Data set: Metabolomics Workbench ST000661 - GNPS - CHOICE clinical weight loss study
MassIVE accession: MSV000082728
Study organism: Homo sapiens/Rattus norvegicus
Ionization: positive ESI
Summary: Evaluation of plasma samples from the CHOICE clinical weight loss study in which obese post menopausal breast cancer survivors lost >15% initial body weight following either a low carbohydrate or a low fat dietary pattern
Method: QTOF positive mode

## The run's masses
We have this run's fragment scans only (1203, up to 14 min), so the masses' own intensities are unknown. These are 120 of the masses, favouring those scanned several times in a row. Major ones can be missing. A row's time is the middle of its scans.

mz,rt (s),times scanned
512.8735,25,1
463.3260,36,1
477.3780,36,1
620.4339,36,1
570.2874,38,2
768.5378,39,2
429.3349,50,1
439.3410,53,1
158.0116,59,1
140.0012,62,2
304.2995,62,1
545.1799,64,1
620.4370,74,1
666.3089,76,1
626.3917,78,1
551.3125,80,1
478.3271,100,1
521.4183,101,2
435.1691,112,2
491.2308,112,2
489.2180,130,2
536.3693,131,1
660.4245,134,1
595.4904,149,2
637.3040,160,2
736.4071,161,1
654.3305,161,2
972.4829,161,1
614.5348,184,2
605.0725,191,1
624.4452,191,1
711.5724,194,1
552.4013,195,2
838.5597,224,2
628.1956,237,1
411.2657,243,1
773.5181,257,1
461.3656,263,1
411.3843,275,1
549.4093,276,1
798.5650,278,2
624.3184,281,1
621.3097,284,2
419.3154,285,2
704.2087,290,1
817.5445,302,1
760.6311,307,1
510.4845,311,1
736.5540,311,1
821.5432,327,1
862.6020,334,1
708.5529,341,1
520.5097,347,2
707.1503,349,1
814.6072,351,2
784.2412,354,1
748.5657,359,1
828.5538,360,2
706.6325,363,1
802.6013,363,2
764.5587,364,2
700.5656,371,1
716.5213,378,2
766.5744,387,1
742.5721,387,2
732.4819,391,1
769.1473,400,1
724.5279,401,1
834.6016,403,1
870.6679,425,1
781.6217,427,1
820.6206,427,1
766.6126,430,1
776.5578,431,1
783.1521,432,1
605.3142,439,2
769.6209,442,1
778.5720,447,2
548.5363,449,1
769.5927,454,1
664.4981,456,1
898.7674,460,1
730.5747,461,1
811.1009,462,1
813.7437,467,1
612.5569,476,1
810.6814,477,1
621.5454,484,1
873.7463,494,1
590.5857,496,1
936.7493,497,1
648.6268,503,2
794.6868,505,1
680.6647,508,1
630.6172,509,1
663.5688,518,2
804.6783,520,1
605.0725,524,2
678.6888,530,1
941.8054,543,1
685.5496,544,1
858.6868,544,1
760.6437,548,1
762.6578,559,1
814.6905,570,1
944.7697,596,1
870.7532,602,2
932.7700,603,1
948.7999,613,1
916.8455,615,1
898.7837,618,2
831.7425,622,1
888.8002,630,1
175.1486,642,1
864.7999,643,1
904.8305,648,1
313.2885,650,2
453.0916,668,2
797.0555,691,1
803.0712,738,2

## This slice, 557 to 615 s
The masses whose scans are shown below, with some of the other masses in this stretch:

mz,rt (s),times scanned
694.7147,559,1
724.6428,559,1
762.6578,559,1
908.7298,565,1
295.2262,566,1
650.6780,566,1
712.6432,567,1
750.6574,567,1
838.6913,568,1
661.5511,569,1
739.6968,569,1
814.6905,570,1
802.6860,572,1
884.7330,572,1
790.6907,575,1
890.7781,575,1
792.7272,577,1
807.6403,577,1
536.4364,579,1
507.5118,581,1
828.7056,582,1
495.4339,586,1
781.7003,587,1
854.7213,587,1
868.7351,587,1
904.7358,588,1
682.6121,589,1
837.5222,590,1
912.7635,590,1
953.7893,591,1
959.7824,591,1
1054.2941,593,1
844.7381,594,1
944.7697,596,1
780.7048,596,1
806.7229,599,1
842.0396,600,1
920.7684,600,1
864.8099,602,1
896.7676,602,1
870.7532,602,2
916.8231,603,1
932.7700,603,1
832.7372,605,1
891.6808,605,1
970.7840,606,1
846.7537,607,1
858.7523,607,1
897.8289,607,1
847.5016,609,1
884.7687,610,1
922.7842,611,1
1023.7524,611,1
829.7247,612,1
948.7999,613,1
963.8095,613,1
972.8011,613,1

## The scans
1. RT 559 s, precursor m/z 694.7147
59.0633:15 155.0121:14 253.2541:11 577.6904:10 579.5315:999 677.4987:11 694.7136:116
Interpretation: Reads as inorganic or metal-containing ion. (p = 0.80)

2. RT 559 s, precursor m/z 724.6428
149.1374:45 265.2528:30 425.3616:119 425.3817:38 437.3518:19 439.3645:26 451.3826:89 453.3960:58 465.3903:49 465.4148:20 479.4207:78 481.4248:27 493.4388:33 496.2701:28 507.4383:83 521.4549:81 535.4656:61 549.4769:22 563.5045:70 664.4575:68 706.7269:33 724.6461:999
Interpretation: Ion formula C44H86NO6+; adduct and structure open. This scan alone may not settle the call.

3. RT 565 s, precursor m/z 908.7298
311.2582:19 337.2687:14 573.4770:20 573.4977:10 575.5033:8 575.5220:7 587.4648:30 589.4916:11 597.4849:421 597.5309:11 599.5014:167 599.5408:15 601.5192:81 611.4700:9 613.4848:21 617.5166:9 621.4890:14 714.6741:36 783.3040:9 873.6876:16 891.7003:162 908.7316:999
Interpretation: Ion formula C57H98NO7+; adduct and structure open.

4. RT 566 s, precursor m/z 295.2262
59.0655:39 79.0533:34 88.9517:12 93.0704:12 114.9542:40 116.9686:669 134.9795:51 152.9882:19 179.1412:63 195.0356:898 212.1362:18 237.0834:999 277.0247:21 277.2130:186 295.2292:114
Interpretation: Ion formula probably C18H31O3+. This spectrum alone may not be enough to confirm it. Some main peaks are unassigned, so the spectrum may be mixed.

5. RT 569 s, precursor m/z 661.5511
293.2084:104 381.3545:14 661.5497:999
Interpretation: Likely formula C43H74O3 ([M+Na]+, ion C43H74NaO3+). This ion alone may not settle the call. (p = 0.71).
Peaks: 661.5497 C43H74NaO3+ (precursor); 381.3545 C28H45+; 293.2084 C16H30NaO3+

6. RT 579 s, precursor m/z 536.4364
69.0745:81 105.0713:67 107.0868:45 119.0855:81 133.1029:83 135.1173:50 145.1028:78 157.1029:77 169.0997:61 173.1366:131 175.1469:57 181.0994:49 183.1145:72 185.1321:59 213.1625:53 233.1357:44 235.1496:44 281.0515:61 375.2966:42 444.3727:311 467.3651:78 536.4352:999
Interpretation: By mass alone: 135.1173 C10H15+, 119.0855 C9H11+, 107.0868 C8H11+.

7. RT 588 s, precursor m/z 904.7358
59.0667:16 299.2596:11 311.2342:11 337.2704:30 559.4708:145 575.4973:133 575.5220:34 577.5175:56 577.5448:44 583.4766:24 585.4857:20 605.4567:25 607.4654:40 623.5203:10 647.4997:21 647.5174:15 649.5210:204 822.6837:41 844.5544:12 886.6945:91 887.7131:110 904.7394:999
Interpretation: Ion formula probably C58H98NO6+. (p = 0.88). Class: Glycerolipids.
Peaks: 904.7394 C58H98NO6+ (precursor); 887.7131 C58H95O6+ loss of NH3; 649.5210 C43H69O4+; 605.4567 C40H61O4+; 585.4857 C38H65O4+; 577.5175 C37H69O4+; 559.4708 C36H63O4+; 299.2596 C18H35O3+

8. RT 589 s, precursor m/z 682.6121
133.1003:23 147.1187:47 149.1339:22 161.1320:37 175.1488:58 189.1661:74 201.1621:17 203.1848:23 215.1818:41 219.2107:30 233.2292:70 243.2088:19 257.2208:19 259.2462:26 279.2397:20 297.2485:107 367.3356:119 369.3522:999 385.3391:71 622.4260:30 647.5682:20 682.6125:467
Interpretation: Lipid CE 18:2;O (C45H76O3, [M+NH4]+); chains and positions are not fixed. This scan alone may not settle the call. (p = 0.92).
Peaks: 682.6125 C45H80NO3+ (precursor); 369.3522 C27H45+; 367.3356 C27H43+; 175.1488 C13H19+

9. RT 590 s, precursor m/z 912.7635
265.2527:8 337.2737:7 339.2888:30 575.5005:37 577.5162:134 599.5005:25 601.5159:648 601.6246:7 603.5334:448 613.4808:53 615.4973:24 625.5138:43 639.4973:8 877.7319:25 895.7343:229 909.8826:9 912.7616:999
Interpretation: Ion formula probably C57H102NO7+. This scan alone may not settle the call.

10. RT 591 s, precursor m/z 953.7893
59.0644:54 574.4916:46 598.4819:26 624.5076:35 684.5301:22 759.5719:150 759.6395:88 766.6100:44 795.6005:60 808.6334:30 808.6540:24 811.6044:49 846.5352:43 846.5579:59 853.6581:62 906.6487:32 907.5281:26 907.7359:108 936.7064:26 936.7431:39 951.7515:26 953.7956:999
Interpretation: Ion formula probably C59H105N2O7+. This ion alone may not settle the call.

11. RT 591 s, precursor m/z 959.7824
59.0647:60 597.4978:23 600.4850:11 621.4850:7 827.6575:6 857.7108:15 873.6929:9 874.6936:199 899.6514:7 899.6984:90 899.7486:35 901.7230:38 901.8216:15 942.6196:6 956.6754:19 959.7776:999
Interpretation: Ion formula probably C61H103N2O6+. This ion alone may not settle the call. (p = 0.78).
Peaks: 959.7776 C61H103N2O6+ (precursor); 901.7230 C58H95NO6+•; 899.7486 C60H99O5+ loss of CH4N2O; 899.6984 C58H93NO6+•; 874.6936 C56H92NO6+ loss of C5H11N; 873.6929 C57H93O6+ loss of C4H10N2; 857.7108 C56H93N2O4+

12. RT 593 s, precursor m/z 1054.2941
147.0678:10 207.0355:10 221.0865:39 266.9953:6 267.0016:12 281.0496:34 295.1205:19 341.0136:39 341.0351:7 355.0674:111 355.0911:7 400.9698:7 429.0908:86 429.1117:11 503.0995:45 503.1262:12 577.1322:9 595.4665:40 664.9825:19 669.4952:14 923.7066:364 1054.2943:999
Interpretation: Reads as siloxane background ion. This scan alone may not settle the call. (p = 0.93)

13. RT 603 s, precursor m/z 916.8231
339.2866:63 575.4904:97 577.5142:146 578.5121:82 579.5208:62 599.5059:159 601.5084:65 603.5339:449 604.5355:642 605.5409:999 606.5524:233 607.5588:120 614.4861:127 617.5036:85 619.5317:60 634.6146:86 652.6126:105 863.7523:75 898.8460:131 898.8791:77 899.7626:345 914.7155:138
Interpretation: Ion formula probably C58H108NO6+. The selected precursor is its M+2 isotope peak. (p = 0.68)

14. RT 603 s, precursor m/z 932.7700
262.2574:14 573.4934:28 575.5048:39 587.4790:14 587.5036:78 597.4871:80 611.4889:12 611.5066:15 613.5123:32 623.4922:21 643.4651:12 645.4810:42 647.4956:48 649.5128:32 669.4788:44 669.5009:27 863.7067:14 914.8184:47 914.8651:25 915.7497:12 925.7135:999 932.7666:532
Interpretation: Ion formula C60H102NO6+; adduct and structure open. Some main peaks are unassigned, so the spectrum may be mixed.

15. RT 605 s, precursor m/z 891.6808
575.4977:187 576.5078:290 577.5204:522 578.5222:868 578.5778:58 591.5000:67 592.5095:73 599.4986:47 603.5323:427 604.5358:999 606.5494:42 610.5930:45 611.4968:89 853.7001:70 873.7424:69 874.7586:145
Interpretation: Ion formula probably C55H96KO6+.
Peaks: 611.4968 C42H68K+; 604.5358 C41H73K+•; 603.5323 C39H71O4+; 599.4986 C41H68K+; 591.5000 C37H67O5+; 578.5222 C39H71K+•; 577.5204 C37H69O4+; 576.5078 C39H69K+•; 575.4977 C39H68K+

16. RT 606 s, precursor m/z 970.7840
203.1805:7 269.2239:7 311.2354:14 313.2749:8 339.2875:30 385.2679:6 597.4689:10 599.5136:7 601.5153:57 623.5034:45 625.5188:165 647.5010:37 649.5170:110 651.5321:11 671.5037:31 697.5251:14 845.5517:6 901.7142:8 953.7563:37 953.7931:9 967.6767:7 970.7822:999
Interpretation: triacylglycerol; TG 60:11; C63H100O6; [M+NH4]+. Sum composition; the individual chains are not resolved.
Peaks: 970.7822 C63H104NO6+ (precursor); 953.7563 C63H101O6+ loss of NH3; 697.5251 C47H69O4+; 671.5037 C45H67O4+; 651.5321 C43H71O4+; 649.5170 C43H69O4+; 647.5010 C43H67O4+; 625.5188 C41H69O4+; 623.5034 C41H67O4+; 597.4689 C42H61O2+; 313.2749 C19H37O3+; 203.1805 C15H23+

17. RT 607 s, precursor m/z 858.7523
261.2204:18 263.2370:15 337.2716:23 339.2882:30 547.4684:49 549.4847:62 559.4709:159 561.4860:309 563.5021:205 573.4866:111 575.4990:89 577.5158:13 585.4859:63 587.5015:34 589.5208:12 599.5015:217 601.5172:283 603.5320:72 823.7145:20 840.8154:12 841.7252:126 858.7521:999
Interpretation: triacylglycerol; TG 51:4; C54H96O6; [M+NH4]+.
Peaks: 858.7521 C54H100NO6+ (precursor); 841.7252 C54H97O6+ loss of NH3; 823.7145 C54H95O5+ loss of H2O + NH3; 603.5320 C39H71O4+; 601.5172 C39H69O4+; 599.5015 C39H67O4+; 589.5208 C38H69O4+; 587.5015 C38H67O4+; 585.4859 C38H65O4+; 573.4866 C37H65O4+; 563.5021 C36H67O4+; 561.4860 C36H65O4+; 559.4709 C36H63O4+; 339.2882 C21H39O3+; 263.2370 C18H31O+; 261.2204 C18H29O+

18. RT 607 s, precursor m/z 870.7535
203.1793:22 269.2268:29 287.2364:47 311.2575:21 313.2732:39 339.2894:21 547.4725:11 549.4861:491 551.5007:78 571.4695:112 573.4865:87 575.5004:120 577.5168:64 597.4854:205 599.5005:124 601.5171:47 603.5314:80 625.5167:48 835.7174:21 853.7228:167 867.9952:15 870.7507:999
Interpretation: Ion formula C55H100NO6+; adduct and structure open. (p = 0.99). Class: Glycerolipids.
Peaks: 870.7507 C55H100NO6+ (precursor); 835.7174 C55H95O5+ loss of H2O + NH3; 625.5167 C41H69O4+; 601.5171 C39H69O4+; 597.4854 C39H65O4+; 577.5168 C37H69O4+; 573.4865 C37H65O4+; 549.4861 C35H65O4+; 339.2894 C21H39O3+; 313.2732 C19H37O3+; 311.2575 C19H35O3+; 287.2364 C20H31O+; 269.2268 C20H29+; 203.1793 C15H23+

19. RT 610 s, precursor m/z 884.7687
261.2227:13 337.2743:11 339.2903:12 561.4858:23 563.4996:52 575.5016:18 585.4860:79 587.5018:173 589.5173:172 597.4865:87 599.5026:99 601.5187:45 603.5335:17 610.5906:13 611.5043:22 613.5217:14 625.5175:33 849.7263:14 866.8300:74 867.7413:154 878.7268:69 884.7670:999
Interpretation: Lipid: TG 53:5 (C56H98O6, [M+NH4]+). Sum composition; the individual chains are not resolved.
Peaks: 884.7670 C56H102NO6+ (precursor); 867.7413 C56H99O6+ loss of NH3; 625.5175 C41H69O4+; 613.5217 C40H69O4+; 611.5043 C40H67O4+; 603.5335 C39H71O4+; 601.5187 C39H69O4+; 599.5026 C39H67O4+; 597.4865 C39H65O4+; 589.5173 C38H69O4+; 587.5018 C38H67O4+; 585.4860 C38H65O4+; 575.5016 C37H67O4+; 561.4858 C36H65O4+; 339.2903 C21H39O3+; 337.2743 C21H37O3+; 261.2227 C18H29O+

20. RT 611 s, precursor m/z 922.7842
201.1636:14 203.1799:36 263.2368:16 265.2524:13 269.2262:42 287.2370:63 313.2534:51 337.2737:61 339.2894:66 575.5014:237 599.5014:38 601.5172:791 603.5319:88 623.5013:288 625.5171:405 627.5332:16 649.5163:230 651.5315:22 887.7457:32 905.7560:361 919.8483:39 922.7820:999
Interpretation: triacylglycerol; TG 56:7; C59H100O6; [M+NH4]+.
Peaks: 922.7820 C59H104NO6+ (precursor); 905.7560 C59H101O6+ loss of NH3; 887.7457 C59H99O5+ loss of H2O + NH3; 649.5163 C43H69O4+; 625.5171 C41H69O4+; 623.5013 C41H67O4+; 601.5172 C39H69O4+; 599.5014 C39H67O4+; 575.5014 C37H67O4+; 339.2894 C21H39O3+; 337.2737 C21H37O3+; 313.2534 C22H33O+; 287.2370 C20H31O+; 269.2262 C20H29+; 203.1799 C15H23+

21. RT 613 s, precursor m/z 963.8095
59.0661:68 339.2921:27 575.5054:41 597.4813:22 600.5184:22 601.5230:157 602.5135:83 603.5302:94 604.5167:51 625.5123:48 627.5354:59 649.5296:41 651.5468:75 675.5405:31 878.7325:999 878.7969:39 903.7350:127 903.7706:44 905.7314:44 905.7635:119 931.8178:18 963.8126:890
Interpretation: Ion formula probably C61H107N2O6+. This ion alone may not settle the call.

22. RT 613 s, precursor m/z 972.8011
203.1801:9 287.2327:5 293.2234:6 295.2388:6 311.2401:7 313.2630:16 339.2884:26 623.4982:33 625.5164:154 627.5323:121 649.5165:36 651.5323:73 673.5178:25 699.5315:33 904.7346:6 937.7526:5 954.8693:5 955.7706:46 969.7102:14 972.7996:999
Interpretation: Ion formula C63H106NO6+; adduct and structure open. (p = 0.99). Class: Glycerolipids.
Peaks: 972.7996 C63H106NO6+ (precursor); 673.5178 C45H69O4+; 651.5323 C43H71O4+; 649.5165 C43H69O4+; 627.5323 C41H71O4+; 625.5164 C41H69O4+; 339.2884 C21H39O3+; 203.1801 C15H23+

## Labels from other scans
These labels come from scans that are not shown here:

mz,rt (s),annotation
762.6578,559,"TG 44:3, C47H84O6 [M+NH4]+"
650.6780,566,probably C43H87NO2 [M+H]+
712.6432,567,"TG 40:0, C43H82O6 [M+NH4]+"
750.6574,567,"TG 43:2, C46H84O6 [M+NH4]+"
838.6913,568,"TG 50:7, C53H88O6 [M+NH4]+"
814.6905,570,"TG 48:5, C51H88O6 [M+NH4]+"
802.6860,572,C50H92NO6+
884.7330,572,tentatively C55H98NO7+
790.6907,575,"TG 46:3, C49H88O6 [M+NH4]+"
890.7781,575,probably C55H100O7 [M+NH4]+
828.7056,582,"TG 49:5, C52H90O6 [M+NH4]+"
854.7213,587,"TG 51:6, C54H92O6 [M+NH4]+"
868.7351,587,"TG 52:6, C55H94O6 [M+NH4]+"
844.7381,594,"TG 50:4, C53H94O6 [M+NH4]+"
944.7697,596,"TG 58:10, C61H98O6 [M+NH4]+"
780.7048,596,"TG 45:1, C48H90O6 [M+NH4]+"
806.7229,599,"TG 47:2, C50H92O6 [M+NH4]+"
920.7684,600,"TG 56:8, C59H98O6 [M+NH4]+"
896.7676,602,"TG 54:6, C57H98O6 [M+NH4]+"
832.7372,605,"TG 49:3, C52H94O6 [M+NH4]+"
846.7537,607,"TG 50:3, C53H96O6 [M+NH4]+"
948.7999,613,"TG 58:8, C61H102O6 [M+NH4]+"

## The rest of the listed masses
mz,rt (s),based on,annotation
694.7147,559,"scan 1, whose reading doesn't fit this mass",no label
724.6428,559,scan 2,probably C44H86NO6+
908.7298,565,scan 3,probably C57H98NO7+
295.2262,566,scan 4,tentatively C18H31O3+ (the spectrum may be mixed)
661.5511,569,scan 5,probably C43H74O3 [M+Na]+
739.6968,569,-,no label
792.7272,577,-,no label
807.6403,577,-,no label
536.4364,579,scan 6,no label
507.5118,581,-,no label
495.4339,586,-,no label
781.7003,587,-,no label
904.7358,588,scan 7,tentatively C58H98NO6+
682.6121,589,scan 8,"likely CE 18:2;O, C45H76O3 [M+NH4]+"
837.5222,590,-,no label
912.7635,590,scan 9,tentatively C57H102NO7+
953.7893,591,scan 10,tentatively C59H105N2O7+
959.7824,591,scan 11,tentatively C61H103N2O6+
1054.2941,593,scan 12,probably a siloxane background ion
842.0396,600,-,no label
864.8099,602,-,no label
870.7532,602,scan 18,C55H100NO6+
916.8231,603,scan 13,perhaps an isotope peak of C58H108NO6+
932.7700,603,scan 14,probably C60H102NO6+ (the spectrum may be mixed)
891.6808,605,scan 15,tentatively C55H96KO6+
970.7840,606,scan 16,"TG 60:11, C63H100O6 [M+NH4]+"
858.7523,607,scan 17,"TG 51:4, C54H96O6 [M+NH4]+"
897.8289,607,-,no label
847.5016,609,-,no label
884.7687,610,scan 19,"TG 53:5, C56H98O6 [M+NH4]+"
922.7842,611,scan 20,"TG 56:7, C59H100O6 [M+NH4]+"
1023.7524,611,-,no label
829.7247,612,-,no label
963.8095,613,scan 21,tentatively C61H107N2O6+
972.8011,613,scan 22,C63H106NO6+